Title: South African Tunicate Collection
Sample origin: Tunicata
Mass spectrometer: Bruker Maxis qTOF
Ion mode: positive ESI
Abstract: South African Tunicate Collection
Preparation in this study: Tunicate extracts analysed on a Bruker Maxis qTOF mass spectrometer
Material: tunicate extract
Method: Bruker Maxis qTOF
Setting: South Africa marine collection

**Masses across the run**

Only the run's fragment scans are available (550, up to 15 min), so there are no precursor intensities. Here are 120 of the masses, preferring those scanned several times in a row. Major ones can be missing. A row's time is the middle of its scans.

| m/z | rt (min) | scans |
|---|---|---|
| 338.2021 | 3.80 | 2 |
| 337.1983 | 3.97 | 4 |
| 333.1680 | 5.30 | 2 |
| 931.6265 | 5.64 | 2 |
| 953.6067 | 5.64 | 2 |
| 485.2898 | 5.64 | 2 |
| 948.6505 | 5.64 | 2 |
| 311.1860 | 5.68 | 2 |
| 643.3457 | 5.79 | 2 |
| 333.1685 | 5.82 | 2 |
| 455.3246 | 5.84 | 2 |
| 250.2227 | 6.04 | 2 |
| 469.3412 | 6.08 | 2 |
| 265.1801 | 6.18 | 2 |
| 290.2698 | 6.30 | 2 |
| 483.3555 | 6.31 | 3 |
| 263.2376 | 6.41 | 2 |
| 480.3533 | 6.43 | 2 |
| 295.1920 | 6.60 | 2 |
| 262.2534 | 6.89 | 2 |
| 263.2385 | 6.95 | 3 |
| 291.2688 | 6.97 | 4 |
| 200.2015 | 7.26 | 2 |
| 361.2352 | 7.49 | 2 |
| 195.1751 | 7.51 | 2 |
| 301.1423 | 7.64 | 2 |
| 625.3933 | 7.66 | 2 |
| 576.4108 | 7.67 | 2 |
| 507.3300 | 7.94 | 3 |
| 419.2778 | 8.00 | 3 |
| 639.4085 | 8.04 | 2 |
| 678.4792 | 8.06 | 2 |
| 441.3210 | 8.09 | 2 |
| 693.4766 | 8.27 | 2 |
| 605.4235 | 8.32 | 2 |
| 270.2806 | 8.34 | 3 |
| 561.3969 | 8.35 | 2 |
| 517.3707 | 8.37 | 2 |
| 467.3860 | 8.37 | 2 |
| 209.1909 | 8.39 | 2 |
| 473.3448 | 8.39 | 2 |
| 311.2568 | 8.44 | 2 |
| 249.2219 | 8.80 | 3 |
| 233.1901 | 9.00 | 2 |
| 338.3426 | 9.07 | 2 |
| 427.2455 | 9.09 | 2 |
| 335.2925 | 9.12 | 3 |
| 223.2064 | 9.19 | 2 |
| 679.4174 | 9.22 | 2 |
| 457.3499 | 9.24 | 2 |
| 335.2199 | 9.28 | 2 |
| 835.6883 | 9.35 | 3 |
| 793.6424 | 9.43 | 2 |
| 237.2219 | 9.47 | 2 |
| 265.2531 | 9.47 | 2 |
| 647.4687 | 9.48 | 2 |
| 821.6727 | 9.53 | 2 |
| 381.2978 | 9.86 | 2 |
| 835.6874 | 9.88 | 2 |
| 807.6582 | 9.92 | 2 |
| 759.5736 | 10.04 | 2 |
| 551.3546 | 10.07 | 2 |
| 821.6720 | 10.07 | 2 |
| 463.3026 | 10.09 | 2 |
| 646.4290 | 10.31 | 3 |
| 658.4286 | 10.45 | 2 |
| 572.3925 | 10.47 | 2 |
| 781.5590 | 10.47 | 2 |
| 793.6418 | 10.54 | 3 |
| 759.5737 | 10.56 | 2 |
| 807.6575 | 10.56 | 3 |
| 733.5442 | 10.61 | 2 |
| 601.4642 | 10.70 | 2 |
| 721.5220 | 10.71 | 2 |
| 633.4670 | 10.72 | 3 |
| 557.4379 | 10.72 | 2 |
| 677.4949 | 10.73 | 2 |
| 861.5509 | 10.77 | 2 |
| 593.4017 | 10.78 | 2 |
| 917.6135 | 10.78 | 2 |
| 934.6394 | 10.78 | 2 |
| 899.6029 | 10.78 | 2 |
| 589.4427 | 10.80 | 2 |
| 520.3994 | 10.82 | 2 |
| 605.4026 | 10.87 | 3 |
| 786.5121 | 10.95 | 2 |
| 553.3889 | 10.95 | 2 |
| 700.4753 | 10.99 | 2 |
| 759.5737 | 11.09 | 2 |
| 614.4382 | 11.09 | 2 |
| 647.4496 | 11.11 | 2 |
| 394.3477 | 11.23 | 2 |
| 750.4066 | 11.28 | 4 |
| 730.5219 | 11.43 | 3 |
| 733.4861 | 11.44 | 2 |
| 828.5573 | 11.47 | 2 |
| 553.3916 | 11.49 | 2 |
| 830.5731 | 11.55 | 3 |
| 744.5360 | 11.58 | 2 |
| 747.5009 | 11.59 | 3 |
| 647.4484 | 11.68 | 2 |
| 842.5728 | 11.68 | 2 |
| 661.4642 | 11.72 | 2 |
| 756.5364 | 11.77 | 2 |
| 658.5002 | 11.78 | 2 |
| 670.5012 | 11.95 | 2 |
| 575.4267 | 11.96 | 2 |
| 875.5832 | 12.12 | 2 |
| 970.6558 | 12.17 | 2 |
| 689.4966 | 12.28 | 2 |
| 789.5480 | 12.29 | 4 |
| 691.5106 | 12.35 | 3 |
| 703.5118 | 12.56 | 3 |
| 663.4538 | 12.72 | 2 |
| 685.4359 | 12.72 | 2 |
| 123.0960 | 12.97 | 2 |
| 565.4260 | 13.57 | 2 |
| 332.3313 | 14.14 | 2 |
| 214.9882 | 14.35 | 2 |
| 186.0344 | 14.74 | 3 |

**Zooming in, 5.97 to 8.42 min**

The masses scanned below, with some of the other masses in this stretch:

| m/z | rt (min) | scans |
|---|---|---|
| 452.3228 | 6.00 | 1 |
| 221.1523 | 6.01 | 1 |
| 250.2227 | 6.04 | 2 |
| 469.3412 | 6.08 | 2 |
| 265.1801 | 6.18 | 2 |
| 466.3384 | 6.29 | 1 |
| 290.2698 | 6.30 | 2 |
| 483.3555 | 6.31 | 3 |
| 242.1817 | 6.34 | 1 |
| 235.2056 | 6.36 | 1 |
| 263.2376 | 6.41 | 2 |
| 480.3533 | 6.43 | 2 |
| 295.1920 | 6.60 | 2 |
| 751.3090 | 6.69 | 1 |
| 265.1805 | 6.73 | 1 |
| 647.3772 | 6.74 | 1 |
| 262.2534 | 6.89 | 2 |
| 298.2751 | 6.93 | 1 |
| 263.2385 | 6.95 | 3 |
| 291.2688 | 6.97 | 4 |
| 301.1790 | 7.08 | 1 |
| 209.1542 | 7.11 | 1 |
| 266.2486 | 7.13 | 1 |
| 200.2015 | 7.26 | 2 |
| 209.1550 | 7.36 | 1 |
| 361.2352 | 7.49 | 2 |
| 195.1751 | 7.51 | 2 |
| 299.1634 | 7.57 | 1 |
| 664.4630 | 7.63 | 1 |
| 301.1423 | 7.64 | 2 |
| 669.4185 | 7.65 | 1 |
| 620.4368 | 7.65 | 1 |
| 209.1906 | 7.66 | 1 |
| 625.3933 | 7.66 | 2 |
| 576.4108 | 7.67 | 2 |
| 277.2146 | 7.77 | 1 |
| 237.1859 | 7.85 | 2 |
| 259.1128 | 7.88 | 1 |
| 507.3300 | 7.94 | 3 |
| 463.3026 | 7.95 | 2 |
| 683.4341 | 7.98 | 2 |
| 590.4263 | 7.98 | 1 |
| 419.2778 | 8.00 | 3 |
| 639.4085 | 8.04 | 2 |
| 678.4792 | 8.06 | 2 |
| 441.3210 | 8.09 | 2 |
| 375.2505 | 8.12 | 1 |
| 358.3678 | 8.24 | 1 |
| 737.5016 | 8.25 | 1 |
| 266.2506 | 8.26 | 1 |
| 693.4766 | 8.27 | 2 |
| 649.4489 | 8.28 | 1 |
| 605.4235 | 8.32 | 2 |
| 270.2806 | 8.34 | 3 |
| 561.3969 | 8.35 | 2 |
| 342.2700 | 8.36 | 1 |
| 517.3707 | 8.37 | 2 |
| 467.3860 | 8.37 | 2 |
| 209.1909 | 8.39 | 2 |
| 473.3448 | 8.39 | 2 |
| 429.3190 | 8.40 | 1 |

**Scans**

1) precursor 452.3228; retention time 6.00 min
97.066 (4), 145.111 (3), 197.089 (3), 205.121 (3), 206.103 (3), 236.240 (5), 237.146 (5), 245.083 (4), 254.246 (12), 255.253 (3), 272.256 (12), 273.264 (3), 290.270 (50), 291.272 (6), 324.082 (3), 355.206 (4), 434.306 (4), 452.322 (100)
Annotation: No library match. No formula scored well. Mass differences fit C6H10O5 to 290.270. Low-mass fragments fit 97.066 C6H9O+.

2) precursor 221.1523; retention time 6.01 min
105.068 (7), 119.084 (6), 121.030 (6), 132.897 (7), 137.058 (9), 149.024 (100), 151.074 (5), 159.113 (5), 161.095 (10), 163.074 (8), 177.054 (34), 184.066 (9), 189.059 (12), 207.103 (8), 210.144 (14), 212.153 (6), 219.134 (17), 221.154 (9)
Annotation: Best ion formula, uncertain: C14H21O2+. This spectrum alone may not be enough to confirm it. Some main peaks are unassigned, so the spectrum may be mixed.

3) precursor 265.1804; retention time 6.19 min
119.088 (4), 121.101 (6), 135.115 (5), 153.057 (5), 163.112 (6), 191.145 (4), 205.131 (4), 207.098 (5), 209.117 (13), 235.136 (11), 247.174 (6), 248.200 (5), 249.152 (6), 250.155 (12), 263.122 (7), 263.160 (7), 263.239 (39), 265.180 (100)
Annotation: Best ion formula, uncertain: C16H25O3+.

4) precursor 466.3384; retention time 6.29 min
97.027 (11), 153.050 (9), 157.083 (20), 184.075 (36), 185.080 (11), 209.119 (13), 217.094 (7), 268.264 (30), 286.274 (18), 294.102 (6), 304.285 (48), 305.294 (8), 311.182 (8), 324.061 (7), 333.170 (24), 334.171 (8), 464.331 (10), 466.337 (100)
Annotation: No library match. No formula scored well. Mass differences fit C6H10O5 to 304.285, C6H12O6 to 286.274.

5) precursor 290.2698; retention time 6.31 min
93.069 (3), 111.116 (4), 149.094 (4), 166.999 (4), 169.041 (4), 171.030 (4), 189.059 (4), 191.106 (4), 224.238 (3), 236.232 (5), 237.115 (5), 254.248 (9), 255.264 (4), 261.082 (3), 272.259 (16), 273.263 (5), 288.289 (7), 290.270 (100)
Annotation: Best ion formula, uncertain: C16H36NO3+.

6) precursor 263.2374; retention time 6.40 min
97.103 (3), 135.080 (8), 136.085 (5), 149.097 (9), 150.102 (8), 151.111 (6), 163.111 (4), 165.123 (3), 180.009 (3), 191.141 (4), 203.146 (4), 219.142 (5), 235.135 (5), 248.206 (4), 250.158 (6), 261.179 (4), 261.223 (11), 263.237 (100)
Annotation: Ion C18H31O+, likely [M+H]+ of C18H30O; structure open.

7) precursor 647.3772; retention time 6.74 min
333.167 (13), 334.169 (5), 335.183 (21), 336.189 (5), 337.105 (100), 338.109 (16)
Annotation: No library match. Formula candidates: C34H56NaO10+ 0.10.

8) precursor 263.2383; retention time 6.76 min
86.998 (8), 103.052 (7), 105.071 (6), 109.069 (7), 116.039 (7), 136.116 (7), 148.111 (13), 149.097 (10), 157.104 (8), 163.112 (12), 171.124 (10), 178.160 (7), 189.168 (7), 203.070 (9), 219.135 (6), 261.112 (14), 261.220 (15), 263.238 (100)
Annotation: Best ion formula, uncertain: C18H31O+. A better scan would help confirm this.

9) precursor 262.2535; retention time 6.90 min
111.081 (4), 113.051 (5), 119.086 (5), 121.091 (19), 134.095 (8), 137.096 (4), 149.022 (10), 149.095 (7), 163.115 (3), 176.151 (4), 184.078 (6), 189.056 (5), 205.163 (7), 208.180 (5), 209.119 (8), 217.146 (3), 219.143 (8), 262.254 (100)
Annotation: Best ion formula, uncertain: C18H32N+. A better scan would help confirm this.

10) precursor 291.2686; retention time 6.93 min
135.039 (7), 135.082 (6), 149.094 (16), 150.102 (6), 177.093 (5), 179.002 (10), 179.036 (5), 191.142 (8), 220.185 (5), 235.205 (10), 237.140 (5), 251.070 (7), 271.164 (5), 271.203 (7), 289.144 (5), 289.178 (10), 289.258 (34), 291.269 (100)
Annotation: Best ion formula, uncertain: C20H35O+. A better scan would help confirm this.

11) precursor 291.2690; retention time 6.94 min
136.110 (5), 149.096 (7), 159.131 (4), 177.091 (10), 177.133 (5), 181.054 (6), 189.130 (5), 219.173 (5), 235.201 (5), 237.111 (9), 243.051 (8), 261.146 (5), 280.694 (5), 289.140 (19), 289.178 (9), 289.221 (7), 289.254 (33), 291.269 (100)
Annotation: Best ion formula, uncertain: C20H35O+. A better scan would help confirm this.

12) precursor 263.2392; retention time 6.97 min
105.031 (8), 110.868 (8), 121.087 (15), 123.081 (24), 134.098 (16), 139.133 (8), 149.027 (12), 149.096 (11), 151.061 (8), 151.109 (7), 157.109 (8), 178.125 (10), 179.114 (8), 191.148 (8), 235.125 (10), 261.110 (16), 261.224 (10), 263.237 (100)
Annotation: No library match. No formula scored well.

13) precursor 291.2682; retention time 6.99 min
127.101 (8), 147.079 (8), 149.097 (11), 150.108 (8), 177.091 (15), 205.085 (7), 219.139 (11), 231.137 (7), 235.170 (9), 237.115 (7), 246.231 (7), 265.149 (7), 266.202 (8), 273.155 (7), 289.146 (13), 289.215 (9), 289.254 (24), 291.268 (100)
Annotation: Best ion formula, uncertain: C20H35O+.

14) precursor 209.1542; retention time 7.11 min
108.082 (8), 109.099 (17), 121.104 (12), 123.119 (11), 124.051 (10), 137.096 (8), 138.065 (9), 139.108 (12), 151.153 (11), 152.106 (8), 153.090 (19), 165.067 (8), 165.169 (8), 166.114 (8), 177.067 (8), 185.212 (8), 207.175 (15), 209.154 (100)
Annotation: Best ion formula, uncertain: C13H21O2+.

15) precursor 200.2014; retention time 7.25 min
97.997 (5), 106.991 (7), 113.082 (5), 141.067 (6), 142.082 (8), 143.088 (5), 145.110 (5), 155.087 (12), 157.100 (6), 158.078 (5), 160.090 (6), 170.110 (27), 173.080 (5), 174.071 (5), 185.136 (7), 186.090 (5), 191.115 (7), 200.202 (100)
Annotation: Best ion formula, uncertain: C12H26NO+. A better scan would help confirm this.

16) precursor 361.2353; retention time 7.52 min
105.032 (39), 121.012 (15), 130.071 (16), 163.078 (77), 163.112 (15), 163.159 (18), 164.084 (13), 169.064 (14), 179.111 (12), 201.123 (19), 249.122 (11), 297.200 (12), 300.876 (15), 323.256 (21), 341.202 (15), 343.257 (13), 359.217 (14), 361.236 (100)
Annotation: Best ion formula, uncertain: C20H34NaO4+. A better scan would help confirm this.

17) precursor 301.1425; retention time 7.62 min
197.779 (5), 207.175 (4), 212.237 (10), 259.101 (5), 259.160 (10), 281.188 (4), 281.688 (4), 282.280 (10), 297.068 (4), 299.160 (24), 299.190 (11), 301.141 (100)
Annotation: Best ion formula, uncertain: C16H22NaO4+. A better scan would help confirm this.

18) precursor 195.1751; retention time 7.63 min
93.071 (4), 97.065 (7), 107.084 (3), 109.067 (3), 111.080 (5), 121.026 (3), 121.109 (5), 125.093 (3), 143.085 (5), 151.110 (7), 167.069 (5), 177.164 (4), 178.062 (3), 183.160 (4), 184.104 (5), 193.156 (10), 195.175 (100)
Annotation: Best ion formula, uncertain: C13H23O+.

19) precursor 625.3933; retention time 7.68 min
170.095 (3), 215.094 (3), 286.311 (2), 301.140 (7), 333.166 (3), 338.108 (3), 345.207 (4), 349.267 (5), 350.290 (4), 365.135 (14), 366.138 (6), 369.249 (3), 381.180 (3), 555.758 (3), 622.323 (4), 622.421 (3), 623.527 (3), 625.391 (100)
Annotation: Ion formula C32H58NaO10+; adduct and structure open. This ion alone may not settle the call.

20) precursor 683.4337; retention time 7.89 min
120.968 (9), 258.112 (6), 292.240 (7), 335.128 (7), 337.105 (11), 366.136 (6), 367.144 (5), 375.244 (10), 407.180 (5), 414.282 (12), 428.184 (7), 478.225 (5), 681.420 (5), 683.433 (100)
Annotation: Best ion formula, uncertain: C35H64NaO11+. This ion alone may not settle the call.

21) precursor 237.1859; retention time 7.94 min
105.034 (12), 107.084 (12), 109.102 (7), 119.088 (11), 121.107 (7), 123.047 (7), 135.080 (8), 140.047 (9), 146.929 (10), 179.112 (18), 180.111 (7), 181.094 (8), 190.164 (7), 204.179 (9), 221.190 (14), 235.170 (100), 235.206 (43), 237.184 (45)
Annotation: Best ion formula, uncertain: C15H25O2+.

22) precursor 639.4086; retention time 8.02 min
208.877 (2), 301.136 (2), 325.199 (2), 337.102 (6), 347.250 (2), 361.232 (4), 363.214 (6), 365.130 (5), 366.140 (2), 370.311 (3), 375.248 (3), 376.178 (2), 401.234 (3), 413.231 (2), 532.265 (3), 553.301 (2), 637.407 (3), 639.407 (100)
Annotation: Best ion formula, uncertain: C33H60NaO10+. This ion alone may not settle the call.

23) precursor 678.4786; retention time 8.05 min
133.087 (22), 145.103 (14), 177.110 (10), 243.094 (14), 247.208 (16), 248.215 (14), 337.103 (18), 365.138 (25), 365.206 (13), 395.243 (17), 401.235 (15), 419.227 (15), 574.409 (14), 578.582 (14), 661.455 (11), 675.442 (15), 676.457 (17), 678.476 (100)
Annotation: Best ion formula, uncertain: C35H68NO11+.

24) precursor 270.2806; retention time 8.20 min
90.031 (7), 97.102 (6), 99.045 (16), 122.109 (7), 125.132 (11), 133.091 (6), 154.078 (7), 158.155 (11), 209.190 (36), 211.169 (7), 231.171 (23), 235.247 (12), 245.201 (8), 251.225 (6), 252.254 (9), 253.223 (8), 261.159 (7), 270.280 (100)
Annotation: Best ion formula, uncertain: C17H36NO+. A better scan would help confirm this.

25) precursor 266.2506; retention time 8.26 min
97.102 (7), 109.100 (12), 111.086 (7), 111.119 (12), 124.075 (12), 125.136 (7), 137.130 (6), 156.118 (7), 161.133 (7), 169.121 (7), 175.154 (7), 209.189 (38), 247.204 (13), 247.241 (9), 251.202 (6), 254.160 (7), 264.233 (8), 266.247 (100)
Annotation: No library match. No formula scored well. Low-mass fragments fit 97.102 C7H13+.

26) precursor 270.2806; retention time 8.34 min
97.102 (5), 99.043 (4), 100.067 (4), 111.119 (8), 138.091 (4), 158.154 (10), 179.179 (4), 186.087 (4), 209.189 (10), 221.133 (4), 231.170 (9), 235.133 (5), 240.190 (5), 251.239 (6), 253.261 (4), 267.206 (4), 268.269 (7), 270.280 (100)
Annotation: Ion formula C17H36NO+; adduct and structure open. A better scan would help confirm this.

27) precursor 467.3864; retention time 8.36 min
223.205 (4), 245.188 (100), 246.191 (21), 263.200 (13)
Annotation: Best ion formula, uncertain: C30H52NaO2+. Confidence 0.85.
Assigned peaks:
245.188 C15H26NaO+

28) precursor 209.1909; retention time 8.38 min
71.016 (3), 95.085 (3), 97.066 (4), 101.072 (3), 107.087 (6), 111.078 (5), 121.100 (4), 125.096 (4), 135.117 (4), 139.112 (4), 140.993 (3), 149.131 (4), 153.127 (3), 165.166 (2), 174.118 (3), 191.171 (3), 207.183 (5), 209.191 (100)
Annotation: Best ion formula, uncertain: C14H25O+.

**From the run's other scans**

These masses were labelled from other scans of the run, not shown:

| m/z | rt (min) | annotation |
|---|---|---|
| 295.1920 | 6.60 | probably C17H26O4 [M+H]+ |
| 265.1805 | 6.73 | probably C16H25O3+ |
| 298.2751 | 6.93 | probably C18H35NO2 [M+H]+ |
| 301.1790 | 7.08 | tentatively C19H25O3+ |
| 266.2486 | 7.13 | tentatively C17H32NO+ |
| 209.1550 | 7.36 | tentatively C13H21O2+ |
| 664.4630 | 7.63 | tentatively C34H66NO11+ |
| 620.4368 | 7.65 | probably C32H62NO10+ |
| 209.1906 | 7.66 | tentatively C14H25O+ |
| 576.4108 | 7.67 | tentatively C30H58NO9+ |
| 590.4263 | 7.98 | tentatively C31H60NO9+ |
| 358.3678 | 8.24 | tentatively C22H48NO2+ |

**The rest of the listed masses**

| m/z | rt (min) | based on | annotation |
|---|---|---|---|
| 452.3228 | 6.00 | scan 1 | unlabelled |
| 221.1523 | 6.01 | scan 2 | tentatively C14H21O2+ (the spectrum may be mixed) |
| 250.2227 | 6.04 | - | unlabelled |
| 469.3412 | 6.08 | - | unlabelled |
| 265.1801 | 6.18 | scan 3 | tentatively C16H25O3+ |
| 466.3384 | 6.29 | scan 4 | unlabelled |
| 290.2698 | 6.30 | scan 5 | tentatively C16H36NO3+ |
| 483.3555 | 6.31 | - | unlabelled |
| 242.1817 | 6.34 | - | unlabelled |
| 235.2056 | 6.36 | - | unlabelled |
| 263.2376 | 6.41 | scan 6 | probably C18H30O [M+H]+ |
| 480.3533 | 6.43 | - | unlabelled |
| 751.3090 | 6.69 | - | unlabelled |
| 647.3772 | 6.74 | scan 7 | unlabelled |
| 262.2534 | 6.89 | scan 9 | tentatively C18H32N+ |
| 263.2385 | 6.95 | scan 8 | tentatively C18H31O+ |
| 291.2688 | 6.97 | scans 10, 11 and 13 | tentatively C20H35O+ |
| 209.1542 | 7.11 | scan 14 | tentatively C13H21O2+ |
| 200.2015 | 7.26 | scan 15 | tentatively C12H26NO+ |
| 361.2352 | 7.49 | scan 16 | tentatively C20H34NaO4+ |
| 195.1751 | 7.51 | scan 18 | tentatively C13H23O+ |
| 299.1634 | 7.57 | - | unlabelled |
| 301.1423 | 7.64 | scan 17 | tentatively C16H22NaO4+ |
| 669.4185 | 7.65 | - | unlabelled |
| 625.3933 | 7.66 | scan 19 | probably C32H58NaO10+ |
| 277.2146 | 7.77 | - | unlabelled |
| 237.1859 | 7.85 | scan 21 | tentatively C15H25O2+ |
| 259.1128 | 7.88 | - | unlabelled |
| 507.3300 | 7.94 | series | probably an ethoxylated polymer, one of a series 44.026 Da apart in neutral mass |
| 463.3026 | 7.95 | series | probably an ethoxylated polymer, one of a series 44.026 Da apart in neutral mass |
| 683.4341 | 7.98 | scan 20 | tentatively C35H64NaO11+ |
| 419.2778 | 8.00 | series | probably an ethoxylated polymer, one of a series 44.026 Da apart in neutral mass |
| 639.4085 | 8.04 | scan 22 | tentatively C33H60NaO10+ |
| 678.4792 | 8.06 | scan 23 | tentatively C35H68NO11+ |
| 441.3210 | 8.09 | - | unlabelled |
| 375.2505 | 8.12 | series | probably an ethoxylated polymer, one of a series 44.026 Da apart in neutral mass |
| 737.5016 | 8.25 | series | probably an ethoxylated polymer, one of a series 44.026 Da apart in neutral mass |
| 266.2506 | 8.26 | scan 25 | unlabelled |
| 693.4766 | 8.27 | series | probably an ethoxylated polymer, one of a series 44.026 Da apart in neutral mass |
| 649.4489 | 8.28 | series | probably an ethoxylated polymer, one of a series 44.026 Da apart in neutral mass |
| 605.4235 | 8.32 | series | probably an ethoxylated polymer, one of a series 44.026 Da apart in neutral mass |
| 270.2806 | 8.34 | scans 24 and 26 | tentatively C17H36NO+ |
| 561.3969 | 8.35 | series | probably an ethoxylated polymer, one of a series 44.026 Da apart in neutral mass |
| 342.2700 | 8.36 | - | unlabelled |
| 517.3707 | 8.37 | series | probably an ethoxylated polymer, one of a series 44.026 Da apart in neutral mass |
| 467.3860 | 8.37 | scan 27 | tentatively C30H52NaO2+ |
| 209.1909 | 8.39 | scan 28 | tentatively C14H25O+ |
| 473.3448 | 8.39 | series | probably an ethoxylated polymer, one of a series 44.026 Da apart in neutral mass |
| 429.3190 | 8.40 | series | probably an ethoxylated polymer, one of a series 44.026 Da apart in neutral mass |